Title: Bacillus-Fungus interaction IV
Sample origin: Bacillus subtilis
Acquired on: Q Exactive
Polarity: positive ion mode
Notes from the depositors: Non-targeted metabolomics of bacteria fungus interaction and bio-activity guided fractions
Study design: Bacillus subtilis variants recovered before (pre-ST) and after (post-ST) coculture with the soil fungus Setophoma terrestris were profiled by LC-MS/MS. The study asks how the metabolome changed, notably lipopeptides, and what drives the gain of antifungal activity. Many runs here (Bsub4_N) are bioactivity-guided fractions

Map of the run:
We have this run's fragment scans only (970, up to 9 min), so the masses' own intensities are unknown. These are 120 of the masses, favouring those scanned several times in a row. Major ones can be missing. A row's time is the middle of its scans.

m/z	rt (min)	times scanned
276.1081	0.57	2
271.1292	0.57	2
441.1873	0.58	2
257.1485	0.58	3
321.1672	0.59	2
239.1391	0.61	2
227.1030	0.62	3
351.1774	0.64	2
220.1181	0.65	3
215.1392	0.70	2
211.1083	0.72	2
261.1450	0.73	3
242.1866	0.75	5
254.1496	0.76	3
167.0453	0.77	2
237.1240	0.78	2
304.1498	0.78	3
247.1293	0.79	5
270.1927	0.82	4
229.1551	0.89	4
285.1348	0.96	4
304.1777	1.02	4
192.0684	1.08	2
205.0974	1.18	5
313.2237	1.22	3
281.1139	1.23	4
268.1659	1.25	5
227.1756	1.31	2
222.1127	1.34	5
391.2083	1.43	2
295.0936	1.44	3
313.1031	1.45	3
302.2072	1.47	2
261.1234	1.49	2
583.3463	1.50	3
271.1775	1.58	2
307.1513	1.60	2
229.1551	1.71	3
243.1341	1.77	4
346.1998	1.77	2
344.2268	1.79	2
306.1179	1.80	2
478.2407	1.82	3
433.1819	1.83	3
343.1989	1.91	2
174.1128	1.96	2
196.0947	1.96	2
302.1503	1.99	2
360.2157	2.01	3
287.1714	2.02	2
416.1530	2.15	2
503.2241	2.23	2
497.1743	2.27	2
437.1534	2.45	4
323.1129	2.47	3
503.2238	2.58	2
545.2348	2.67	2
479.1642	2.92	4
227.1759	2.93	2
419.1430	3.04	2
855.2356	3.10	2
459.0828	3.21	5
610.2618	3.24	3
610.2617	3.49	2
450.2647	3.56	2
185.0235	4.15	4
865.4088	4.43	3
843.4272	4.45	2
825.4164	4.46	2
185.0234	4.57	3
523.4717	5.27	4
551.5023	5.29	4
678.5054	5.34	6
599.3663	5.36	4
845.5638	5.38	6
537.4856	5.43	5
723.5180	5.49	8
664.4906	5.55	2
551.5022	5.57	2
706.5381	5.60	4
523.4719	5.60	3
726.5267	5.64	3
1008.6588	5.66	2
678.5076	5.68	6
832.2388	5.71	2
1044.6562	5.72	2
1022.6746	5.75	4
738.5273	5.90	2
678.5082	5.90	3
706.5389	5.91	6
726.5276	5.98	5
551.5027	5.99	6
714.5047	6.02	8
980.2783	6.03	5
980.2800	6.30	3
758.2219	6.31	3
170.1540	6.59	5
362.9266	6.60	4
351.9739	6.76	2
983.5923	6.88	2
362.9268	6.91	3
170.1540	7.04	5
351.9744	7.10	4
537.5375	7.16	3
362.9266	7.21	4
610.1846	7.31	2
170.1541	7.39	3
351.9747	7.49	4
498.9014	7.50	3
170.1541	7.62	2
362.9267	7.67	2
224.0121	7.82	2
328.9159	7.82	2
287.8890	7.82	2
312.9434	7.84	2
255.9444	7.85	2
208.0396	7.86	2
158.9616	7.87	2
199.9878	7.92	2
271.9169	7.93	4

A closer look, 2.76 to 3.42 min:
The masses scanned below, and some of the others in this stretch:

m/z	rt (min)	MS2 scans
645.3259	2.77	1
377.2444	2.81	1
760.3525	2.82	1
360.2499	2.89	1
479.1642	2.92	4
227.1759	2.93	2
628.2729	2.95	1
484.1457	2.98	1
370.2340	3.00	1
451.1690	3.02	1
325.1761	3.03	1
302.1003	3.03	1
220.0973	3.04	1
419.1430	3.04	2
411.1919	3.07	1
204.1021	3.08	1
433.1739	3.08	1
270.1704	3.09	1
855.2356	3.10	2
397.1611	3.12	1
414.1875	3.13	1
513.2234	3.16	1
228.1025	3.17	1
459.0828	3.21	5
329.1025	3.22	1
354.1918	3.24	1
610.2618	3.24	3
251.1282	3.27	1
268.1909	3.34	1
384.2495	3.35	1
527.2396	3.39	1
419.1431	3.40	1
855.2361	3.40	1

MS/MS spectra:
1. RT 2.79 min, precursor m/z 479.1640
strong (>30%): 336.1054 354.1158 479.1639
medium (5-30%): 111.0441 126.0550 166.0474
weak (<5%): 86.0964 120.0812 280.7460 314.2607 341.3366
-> Fragments with one fitting formula: 120.0812 C8H10N+, 86.0964 C5H12N+. Tentative formulas, best first: C20H28N2NaO10+, score 0.24.

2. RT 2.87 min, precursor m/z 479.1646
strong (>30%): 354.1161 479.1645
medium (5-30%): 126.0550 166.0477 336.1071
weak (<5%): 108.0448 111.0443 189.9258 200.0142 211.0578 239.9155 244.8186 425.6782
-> Fragments with one fitting formula: 111.0443 C6H7O2+, 108.0448 C6H6NO+.

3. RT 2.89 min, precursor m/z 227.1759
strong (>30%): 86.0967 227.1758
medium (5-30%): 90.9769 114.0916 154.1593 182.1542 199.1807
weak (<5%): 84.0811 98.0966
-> [M+H]+ of C12H22N2O2; a weak lead is Cyclo(L-leucyl-leucyl), CC(C)CC1NC(=O)C(CC(C)C)NC1=O or something close to it. (p = 0.50). Class: Carboxylic acids and derivatives.
Peak assignments: 227.1758 C12H23N2O2+ (precursor); 199.1807 C11H23N2O+ loss of CO; 182.1542 C11H20NO+ loss of CH3NO; 154.1593 C10H20N+ loss of C2H3NO2; 114.0916 C6H12NO+ loss of C6H11NO; 86.0967 C5H12N+ loss of C7H11NO2; 84.0811 C5H10N+ loss of C7H13NO2

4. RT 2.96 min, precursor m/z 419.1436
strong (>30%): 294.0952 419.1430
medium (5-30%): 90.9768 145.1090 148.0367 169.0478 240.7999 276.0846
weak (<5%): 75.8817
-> [M+Na]+ of C18H24N2O8; best candidate, uncertain: [C-]#[N+]C(C(=O)OCC(O)C(O)C(O)C(O)COC(=O)C([N+]#[C-])=C(C)C)=C(C)C. (p = 0.65).
Peak assignments: 419.1430 C18H24N2NaO8+ (precursor); 294.0952 C12H17NNaO6+ loss of C6H7NO2; 276.0846 C12H15NNaO5+ loss of C6H9NO3; 169.0478 C6H10NaO4+; 148.0367 C6H7NNaO2+
Possible structures for C18H24N2O8 [M+Na]+ (probability): [C-]#[N+]C(C(=O)OCC(O)C(O)C(O)C(O)COC(=O)C([N+]#[C-])=C(C)C)=C(C)C, p=0.65; none of these, p=0.35

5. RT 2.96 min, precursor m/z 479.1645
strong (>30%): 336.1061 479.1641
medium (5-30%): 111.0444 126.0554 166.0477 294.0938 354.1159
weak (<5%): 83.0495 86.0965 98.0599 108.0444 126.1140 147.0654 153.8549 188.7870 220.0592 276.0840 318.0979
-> Fragments with one fitting formula: 126.0554 C6H8NO2+, 111.0444 C6H7O2+. Tentative formulas, best first: C20H28N2NaO10+, score 0.22.

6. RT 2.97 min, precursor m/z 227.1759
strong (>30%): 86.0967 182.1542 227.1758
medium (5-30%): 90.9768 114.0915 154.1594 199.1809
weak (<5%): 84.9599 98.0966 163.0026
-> Likely formula C12H22N2O2 ([M+H]+, ion C12H23N2O2+). (p = 0.97). Class: Carboxylic acids and derivatives.
Peak assignments: 227.1758 C12H23N2O2+ (precursor); 199.1809 C11H23N2O+ loss of CO; 182.1542 C11H20NO+ loss of CH3NO; 154.1594 C10H20N+ loss of C2H3NO2; 114.0915 C6H12NO+ loss of C6H11NO; 86.0967 C5H12N+ loss of C7H11NO2
Possible structures for C12H22N2O2 [M+H]+ (probability): Cyclo(L-leucyl-leucyl), CC(C)CC1NC(=O)C(CC(C)C)NC1=O, p=0.51; Cyclo-(Leu-Ile), CCC(C)C1N=C(O)C(CC(C)C)N=C1O, p=0.04; none of these, p=0.45

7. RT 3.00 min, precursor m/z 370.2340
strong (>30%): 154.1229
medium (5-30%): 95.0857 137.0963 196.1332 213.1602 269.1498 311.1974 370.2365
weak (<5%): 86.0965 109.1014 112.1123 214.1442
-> Tentative composition C18H32N3O5+. (p = 0.77).
Peak assignments: 370.2365 C18H32N3O5+ (precursor); 311.1974 C16H27N2O4+ loss of C2H5NO; 269.1498 C13H21N2O4+ loss of C5H11NO; 213.1602 C11H21N2O2+ loss of C7H11NO3; 196.1332 C11H18NO2+ loss of C7H14N2O3; 154.1229 C9H16NO+; 137.0963 C9H13O+; 95.0857 C7H11+

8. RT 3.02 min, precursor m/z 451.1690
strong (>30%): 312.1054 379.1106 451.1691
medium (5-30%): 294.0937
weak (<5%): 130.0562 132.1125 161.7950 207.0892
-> Tentative composition C25H27N2O4S+. (p = 0.54).
Peak assignments: 451.1691 C25H27N2O4S+ (precursor); 379.1106 C21H19N2O3S+ loss of C4H8O; 312.1054 C18H18NO2S+ loss of C7H9NO2; 294.0937 C18H16NOS+ loss of C7H11NO3

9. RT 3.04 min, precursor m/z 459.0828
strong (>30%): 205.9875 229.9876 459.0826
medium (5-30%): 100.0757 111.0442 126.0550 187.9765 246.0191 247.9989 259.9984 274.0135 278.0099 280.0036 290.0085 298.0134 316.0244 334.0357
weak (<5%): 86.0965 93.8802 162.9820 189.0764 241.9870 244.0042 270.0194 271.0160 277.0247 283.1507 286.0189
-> Fragments with one fitting formula: 111.0442 C6H7O2+, 86.0965 C5H12N+.

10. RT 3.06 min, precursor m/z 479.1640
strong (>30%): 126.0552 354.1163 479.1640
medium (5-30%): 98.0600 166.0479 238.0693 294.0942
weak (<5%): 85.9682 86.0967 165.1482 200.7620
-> Fragments with one fitting formula: 126.0552 C6H8NO2+. Tentative formulas, best first: C20H28N2NaO10+, score 0.30.

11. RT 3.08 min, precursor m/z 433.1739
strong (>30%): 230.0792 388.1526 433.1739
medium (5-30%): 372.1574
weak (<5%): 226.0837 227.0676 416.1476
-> Likely formula C23H26N2O5 ([M+Na]+, ion C23H26N2NaO5+). (p = 0.87). Class: Carboxylic acids and derivatives.
Peak assignments: 433.1739 C23H26N2NaO5+ (precursor); 388.1526 C22H23NNaO4+ loss of CH3NO; 372.1574 C22H23NNaO3+ loss of CH3NO2; 230.0792 C11H13NNaO3+
Possible structures for C23H26N2O5 [M+Na]+ (probability): Quinaprilat, CC(NC(CCc1ccccc1)C(=O)O)C(=O)N1Cc2ccccc2CC1C(=O)O, p=0.14; none of these, p=0.86

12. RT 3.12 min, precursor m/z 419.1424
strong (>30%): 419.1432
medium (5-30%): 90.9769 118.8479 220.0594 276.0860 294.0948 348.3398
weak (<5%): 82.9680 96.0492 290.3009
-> [M+Na]+ of C18H24N2O8; best candidate, uncertain: [C-]#[N+]C(C(=O)OCC(O)C(O)C(O)C(O)COC(=O)C([N+]#[C-])=C(C)C)=C(C)C. (p = 0.64).
Peak assignments: 419.1432 C18H24N2NaO8+ (precursor); 294.0948 C12H17NNaO6+ loss of C6H7NO2; 220.0594 C9H11NNaO4+ loss of C9H13NO4
Possible structures for C18H24N2O8 [M+Na]+ (probability): [C-]#[N+]C(C(=O)OCC(O)C(O)C(O)C(O)COC(=O)C([N+]#[C-])=C(C)C)=C(C)C, p=0.64; none of these, p=0.36

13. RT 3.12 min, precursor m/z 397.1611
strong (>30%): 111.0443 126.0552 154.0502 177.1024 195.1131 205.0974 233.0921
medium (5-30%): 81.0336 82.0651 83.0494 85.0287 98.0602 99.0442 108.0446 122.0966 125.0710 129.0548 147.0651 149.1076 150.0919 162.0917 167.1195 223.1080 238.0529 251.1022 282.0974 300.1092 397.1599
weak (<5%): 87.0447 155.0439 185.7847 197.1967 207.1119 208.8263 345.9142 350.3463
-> [M+H]+ of C18H24N2O8; best candidate, uncertain: [C-]#[N+]C(C(=O)OCC(O)C(O)C(O)C(O)COC(=O)C([N+]#[C-])=C(C)C)=C(C)C. This ion alone may not settle the call. (p = 0.59).
Peak assignments: 397.1599 C18H25N2O8+ (precursor); 300.1092 C13H18NO7+ loss of C5H7NO; 282.0974 C13H16NO6+ loss of C5H9NO2; 251.1022 C12H15N2O4+ loss of C6H10O4; 233.0921 C12H13N2O3+ loss of C6H12O5; 223.1080 C11H15N2O3+ loss of C7H10O5; 207.1119 C11H15N2O2+ loss of C7H10O6; 205.0974 C11H13N2O2+ loss of C7H12O6; 195.1131 C10H15N2O2+; 177.1024 C10H13N2O+; 162.0917 C10H12NO+; 154.0502 C7H8NO3+; 150.0919 C9H12NO+; 149.1076 C9H13N2+; 147.0651 C6H11O4+; 129.0548 C6H9O3+; 126.0552 C6H8NO2+; 125.0710 C6H9N2O+; 122.0966 C8H12N+; 111.0443 C6H7O2+; 108.0446 C6H6NO+; 99.0442 C5H7O2+; 98.0602 C5H8NO+; 87.0447 C4H7O2+; 85.0287 C4H5O2+; 83.0494 C5H7O+; 82.0651 C5H8N+; 81.0336 C5H5O+

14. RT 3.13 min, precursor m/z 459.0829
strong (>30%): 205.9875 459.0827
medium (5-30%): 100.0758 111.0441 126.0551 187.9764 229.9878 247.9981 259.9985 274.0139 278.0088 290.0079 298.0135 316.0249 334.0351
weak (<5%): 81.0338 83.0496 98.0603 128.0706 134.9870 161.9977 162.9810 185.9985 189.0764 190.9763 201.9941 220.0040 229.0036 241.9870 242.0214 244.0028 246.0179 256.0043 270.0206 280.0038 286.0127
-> Fragments with one fitting formula: 98.0603 C5H8NO+, 83.0496 C5H7O+.

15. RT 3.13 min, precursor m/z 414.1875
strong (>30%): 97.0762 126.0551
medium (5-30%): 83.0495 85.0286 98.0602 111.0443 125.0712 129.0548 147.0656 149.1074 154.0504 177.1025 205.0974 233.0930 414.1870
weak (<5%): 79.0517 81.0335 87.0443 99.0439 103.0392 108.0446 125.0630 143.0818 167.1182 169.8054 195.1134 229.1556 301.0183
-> Comes out with scan 13, and the two masses fit one molecule, C18H24N2O8, as [M+H]+ there and [M+NH4]+ here. [M+NH4]+ of C18H24N2O8; best candidate, uncertain: [C-]#[N+]C(C(=O)OCC(O)C(O)C(O)C(O)COC(=O)C([N+]#[C-])=C(C)C)=C(C)C. This ion alone may not settle the call. (p = 0.59).
Peak assignments: 414.1870 C18H28N3O8+ (precursor); 233.0930 C12H13N2O3+ loss of C6H15NO5; 229.1556 C11H21N2O3+ loss of C7H7NO5; 205.0974 C11H13N2O2+; 177.1025 C10H13N2O+; 167.1182 C9H15N2O+; 154.0504 C7H8NO3+; 149.1074 C9H13N2+; 147.0656 C6H11O4+; 129.0548 C6H9O3+; 126.0551 C6H8NO2+; 125.0712 C6H9N2O+; 111.0443 C6H7O2+; 103.0392 C4H7O3+; 99.0439 C5H7O2+; 98.0602 C5H8NO+; 97.0762 C5H9N2+; 87.0443 C4H7O2+; 85.0286 C4H5O2+; 83.0495 C5H7O+; 81.0335 C5H5O+

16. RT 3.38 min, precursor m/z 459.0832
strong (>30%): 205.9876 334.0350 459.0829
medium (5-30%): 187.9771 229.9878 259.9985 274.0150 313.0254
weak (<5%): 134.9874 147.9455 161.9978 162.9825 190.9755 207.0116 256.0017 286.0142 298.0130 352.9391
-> Losses from the precursor: C6H10O4 to 313.0254. Tentative formulas, best first: C19H20N2NaO8S+, score 0.29.

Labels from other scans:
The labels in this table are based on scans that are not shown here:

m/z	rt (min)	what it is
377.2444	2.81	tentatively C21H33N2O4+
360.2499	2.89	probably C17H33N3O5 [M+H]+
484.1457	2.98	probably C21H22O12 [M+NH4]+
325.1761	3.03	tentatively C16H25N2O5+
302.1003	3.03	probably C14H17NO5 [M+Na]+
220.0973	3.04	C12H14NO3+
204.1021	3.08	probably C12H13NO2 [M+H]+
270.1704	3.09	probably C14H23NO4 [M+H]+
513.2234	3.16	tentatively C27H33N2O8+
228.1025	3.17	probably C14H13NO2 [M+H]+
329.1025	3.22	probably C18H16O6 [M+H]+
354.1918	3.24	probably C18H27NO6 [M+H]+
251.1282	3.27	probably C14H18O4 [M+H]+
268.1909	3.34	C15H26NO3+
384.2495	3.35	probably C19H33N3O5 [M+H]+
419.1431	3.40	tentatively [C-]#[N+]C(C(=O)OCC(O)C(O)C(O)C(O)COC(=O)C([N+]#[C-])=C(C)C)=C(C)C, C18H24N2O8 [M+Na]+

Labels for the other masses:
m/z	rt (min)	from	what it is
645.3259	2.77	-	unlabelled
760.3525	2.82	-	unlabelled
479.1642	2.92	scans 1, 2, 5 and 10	unlabelled
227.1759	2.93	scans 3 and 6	tentatively Cyclo(L-leucyl-leucyl) or an isomer, C12H22N2O2 [M+H]+
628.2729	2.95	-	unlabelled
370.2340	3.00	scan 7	tentatively C18H32N3O5+
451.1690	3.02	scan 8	tentatively C25H27N2O4S+
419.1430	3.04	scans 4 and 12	tentatively [C-]#[N+]C(C(=O)OCC(O)C(O)C(O)C(O)COC(=O)C([N+]#[C-])=C(C)C)=C(C)C, C18H24N2O8 [M+Na]+
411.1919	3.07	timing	probably [M+H]+ of the molecule that gives 433.1739 (C23H26N2O5)
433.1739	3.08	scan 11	probably C23H26N2O5 [M+Na]+
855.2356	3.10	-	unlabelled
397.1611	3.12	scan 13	tentatively [C-]#[N+]C(C(=O)OCC(O)C(O)C(O)C(O)COC(=O)C([N+]#[C-])=C(C)C)=C(C)C, C18H24N2O8 [M+H]+
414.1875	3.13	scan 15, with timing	probably [M+NH4]+ of the molecule that gives 397.1611 (C18H24N2O8)
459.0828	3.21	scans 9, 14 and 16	unlabelled
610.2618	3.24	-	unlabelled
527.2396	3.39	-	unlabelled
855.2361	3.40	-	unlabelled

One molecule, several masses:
- At 3.08 min, 2 masses probably come from one molecule, C23H26N2O5: 433.1739 [M+Na]+ and 411.1919 [M+H]+.
- At 3.12 min, 2 masses probably come from one molecule, tentatively [C-]#[N+]C(C(=O)OCC(O)C(O)C(O)C(O)COC(=O)C([N+]#[C-])=C(C)C)=C(C)C (C18H24N2O8): 397.1611 [M+H]+ and 414.1875 [M+NH4]+.